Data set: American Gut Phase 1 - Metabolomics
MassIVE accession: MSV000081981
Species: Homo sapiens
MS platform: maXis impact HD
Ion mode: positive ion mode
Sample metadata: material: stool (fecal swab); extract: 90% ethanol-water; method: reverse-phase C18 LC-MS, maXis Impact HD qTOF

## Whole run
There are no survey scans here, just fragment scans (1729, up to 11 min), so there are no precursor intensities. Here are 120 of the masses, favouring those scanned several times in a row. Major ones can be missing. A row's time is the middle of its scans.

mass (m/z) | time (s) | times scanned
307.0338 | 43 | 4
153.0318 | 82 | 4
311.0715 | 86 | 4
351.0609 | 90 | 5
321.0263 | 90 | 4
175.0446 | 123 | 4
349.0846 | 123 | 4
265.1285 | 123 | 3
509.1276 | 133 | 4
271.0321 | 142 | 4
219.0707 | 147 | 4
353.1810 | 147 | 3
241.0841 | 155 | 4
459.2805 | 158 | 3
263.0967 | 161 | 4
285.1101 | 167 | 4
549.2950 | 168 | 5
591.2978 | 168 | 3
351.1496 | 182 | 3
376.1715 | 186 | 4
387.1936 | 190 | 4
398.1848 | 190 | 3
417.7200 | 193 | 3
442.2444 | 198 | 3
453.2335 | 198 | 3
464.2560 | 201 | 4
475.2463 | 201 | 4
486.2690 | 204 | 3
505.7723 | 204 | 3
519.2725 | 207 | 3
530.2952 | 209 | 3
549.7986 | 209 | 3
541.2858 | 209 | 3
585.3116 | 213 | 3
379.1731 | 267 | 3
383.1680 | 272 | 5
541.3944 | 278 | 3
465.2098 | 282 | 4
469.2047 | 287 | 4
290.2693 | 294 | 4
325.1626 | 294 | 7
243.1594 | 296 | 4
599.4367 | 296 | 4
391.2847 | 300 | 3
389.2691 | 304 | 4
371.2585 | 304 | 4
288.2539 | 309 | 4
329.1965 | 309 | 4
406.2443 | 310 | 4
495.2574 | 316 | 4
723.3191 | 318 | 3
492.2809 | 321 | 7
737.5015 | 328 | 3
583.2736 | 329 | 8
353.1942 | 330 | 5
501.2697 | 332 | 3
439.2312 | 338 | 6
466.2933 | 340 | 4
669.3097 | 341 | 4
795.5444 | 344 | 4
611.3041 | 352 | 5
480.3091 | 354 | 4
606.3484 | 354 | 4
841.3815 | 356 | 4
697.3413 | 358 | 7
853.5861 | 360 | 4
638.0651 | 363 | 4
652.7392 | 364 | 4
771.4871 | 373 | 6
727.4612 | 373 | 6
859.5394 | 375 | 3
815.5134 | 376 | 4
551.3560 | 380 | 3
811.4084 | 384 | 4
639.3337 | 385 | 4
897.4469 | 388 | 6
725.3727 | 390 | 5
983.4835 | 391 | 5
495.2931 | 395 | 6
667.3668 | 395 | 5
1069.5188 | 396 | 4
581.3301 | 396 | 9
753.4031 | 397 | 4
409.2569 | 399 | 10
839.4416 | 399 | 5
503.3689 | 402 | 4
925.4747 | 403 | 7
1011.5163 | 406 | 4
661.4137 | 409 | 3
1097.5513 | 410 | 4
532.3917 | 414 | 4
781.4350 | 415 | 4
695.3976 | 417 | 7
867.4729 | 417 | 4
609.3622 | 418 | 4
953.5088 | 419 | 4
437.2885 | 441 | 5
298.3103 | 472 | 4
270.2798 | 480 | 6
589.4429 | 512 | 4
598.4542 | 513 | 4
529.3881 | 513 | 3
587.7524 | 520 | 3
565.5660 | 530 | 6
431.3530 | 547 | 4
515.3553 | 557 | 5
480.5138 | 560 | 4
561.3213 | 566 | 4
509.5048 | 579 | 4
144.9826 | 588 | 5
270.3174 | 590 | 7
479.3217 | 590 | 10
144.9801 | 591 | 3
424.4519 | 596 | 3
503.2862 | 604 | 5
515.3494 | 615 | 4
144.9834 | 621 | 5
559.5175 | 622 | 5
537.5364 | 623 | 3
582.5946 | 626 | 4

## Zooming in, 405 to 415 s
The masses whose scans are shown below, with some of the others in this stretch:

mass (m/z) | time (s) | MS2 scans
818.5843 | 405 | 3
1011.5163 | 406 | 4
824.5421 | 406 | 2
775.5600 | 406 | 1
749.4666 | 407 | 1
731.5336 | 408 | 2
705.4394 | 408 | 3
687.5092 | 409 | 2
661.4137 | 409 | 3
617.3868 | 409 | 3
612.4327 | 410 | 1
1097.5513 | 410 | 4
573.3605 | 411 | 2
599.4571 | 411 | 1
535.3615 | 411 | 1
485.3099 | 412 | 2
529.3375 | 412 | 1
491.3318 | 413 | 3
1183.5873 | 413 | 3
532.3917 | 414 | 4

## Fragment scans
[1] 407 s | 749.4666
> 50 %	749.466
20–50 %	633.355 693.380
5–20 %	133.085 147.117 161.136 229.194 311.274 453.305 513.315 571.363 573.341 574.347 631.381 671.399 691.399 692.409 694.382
Ion formula probably C36H70NaO14+. Another ion of the same compound would help confirm this.

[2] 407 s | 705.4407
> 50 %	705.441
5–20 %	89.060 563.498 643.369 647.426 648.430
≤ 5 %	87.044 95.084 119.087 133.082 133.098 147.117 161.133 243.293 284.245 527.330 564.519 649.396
Ion formula C34H66NaO13+; adduct and structure open. This scan alone may not settle the call.

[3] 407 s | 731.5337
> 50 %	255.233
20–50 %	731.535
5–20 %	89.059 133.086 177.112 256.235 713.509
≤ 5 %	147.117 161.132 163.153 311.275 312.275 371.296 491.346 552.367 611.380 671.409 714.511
By mass alone: 89.059 C4H9O2+.

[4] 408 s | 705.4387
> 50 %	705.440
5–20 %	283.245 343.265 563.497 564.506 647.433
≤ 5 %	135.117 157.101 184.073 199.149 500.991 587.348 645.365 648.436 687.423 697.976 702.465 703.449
Ion formula C34H66NaO13+; adduct and structure open. This scan alone may not settle the call.

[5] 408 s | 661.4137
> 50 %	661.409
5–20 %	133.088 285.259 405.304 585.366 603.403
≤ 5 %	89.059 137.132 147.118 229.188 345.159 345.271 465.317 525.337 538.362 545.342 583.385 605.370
By mass alone: 137.132 C10H17+, 89.059 C4H9O2+.

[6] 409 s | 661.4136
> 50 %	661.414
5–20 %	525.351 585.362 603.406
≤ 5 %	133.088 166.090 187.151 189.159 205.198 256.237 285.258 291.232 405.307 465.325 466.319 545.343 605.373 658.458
Ion formula C32H62NaO12+; adduct and structure open. This scan alone may not settle the call.

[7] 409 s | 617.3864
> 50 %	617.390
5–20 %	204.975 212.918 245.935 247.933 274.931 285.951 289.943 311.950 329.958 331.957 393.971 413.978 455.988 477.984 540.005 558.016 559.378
Ion formula probably C30H58NaO11+. This scan alone may not settle the call.

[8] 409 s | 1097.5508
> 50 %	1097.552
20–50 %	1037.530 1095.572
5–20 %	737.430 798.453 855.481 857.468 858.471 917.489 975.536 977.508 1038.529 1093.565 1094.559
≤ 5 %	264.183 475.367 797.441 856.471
Ion formula probably C53H86NaO22+. This scan alone may not settle the call.
Peak assignments:
- 797.441 = C43H66NaO12+
- 858.471 = C45H71NaO14+•
- 1038.529 = C51H83NaO20+•
- 1097.552 = precursor

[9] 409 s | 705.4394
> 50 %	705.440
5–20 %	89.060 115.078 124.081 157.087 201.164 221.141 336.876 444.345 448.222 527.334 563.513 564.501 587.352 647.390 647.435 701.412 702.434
Ion formula C34H66NaO13+; adduct and structure open. This scan alone may not settle the call.

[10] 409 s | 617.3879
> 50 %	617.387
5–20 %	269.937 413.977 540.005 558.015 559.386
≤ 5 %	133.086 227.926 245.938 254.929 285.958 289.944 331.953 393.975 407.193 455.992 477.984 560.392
Ion formula probably C30H58NaO11+. This scan alone may not settle the call.

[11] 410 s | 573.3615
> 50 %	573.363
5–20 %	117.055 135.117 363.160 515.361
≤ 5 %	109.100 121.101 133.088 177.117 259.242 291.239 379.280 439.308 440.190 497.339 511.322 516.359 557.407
Ion formula probably C28H54NaO10+. This scan alone may not settle the call.

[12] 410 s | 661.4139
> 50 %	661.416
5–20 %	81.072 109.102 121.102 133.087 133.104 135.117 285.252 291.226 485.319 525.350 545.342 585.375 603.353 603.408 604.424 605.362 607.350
Ion formula C32H62NaO12+; adduct and structure open. This scan alone may not settle the call.

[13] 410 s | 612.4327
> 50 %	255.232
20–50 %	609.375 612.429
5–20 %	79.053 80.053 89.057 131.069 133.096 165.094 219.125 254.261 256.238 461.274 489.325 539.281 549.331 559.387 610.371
C30H62NO11+; most likely C30H58O11 as [M+NH4]+. No structure assigned. This scan alone may not settle the call.
Peak assignments:
- 79.053 = C6H7+
- 131.069 = C6H11O3+
- 255.232 = C16H31O2+
- 612.429 = precursor
Possible structures for C30H58O11 [M+NH4]+ (probability):
- 14% CCCCCCCCCCCCCC(=O)OCCOCCOCCOCCOCCOCCOCCOCC(=O)O (in silico)
- 86% other

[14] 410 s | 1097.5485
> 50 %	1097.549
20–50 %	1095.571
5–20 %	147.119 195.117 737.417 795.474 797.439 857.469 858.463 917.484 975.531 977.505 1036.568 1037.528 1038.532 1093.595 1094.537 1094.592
Ion formula probably C53H86NaO22+.
Peak assignments:
- 195.117 = C15H15+
- 737.417 = C32H65O18+
- 917.484 = C47H74NaO16+
- 1037.528 = C51H82NaO20+ loss of C2H4O2
- 1097.549 = precursor

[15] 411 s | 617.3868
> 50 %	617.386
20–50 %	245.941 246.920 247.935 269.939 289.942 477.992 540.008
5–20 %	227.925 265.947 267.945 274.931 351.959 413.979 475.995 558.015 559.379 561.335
Comes out with scan 13, and the two masses fit one molecule, C30H58O11, as [M+NH4]+ there and [M+Na]+ here. So this ion is probably C30H58NaO11+.

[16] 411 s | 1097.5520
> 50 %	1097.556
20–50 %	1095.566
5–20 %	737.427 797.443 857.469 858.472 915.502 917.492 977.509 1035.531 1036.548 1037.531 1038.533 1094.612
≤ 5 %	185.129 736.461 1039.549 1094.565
Ion formula probably C53H86NaO22+. This scan alone may not settle the call.
Peak assignments:
- 736.461 = C37H68O14+•
- 797.443 = C43H66NaO12+
- 915.502 = C48H76NaO15+
- 1036.548 = C50H84O22+•
- 1097.556 = precursor

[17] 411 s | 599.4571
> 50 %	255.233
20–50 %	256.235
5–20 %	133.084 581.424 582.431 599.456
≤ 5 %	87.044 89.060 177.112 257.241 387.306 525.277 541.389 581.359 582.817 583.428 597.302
Precursor loses NH3 to 582.431. Tentative formulas, best first: C40H59N2O2+ 0.48.

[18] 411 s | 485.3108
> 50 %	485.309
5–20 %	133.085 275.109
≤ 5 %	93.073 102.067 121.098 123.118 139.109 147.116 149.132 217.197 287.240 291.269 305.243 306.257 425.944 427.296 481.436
Ion formula probably C24H46NaO8+. This scan alone may not settle the call.
Peak assignments:
- 123.118 = C9H15+
- 139.109 = C7H16NaO+
- 147.116 = C11H15+
- 149.132 = C11H17+
- 275.109 = C10H20NaO7+
- 291.269 = C20H35O+
- 305.243 = C18H34NaO2+
- 485.309 = precursor
Possible structures for C24H46O8 [M+Na]+ (probability):
- 11% CCCCCCCCCCCCCC(=O)OCCOCCOCCOCCOCC(=O)O (in silico)
- 89% other

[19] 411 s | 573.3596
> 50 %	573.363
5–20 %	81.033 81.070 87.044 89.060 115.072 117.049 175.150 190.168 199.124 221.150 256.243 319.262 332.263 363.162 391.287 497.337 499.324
Ion formula C28H54NaO10+; adduct and structure open. This scan alone may not settle the call.

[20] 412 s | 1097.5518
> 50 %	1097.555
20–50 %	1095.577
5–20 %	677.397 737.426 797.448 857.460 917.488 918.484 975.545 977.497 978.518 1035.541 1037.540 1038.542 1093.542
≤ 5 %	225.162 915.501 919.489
Ion formula probably C53H86NaO22+. This scan alone may not settle the call.
Peak assignments:
- 915.501 = C48H76NaO15+
- 918.484 = C45H74O19+•
- 1035.541 = C50H83O22+ loss of C3H3Na
- 1038.542 = C53H82O20+•
- 1097.555 = precursor

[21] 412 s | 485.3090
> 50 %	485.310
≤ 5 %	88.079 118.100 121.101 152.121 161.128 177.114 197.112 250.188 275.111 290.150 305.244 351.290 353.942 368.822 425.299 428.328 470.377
Ion formula probably C24H46NaO8+. This scan alone may not settle the call.

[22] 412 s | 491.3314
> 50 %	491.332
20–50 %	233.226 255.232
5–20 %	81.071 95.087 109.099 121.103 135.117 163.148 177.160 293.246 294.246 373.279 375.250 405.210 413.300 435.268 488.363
Precursor loses C4H8 to 435.268. By mass alone: 163.148 C12H19+, 135.117 C10H15+, 81.071 C6H9+.

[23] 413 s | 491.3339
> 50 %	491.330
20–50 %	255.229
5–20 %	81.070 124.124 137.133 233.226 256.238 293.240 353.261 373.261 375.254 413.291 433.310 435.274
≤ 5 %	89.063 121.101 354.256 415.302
By mass alone: 137.133 C10H17+, 121.101 C9H13+, 81.070 C6H9+.

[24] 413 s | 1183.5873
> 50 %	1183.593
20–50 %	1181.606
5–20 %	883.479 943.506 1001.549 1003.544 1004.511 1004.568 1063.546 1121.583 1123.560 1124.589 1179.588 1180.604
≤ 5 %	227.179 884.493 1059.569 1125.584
Precursor loses C2H4O2 to 1123.560.

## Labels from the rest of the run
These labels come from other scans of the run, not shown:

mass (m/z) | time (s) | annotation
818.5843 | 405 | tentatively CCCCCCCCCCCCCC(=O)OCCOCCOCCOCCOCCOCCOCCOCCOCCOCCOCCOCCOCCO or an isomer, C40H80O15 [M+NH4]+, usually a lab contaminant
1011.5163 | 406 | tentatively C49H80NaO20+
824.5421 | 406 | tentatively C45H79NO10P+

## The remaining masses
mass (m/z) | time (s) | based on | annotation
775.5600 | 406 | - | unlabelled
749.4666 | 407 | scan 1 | tentatively C36H70NaO14+, in a PEG-type series, so probably a contaminant
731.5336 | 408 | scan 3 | unlabelled
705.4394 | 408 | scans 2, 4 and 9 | probably C34H66NaO13+, in a PEG-type series, so probably a contaminant
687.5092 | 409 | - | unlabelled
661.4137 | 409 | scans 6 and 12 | probably C32H62NaO12+, in a PEG-type series, so probably a contaminant
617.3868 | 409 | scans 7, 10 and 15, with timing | probably [M+Na]+ of the molecule that gives 612.4327 (C30H58O11)
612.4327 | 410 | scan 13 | probably C30H58O11 [M+NH4]+
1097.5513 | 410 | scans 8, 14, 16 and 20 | tentatively C53H86NaO22+
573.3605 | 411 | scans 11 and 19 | tentatively C28H54NaO10+, in a PEG-type series, so probably a contaminant
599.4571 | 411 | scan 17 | unlabelled
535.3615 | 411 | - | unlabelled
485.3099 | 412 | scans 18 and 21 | tentatively C24H46NaO8+, in a PEG-type series, so probably a contaminant
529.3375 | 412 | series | probably an ethoxylated polymer, in a series with steps of C2H4O
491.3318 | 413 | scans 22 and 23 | unlabelled
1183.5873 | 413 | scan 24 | unlabelled
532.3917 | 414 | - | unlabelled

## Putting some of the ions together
- At 410 s, 2 masses probably come from one molecule, C30H58O11: 612.4327 [M+NH4]+ and 617.3868 [M+Na]+.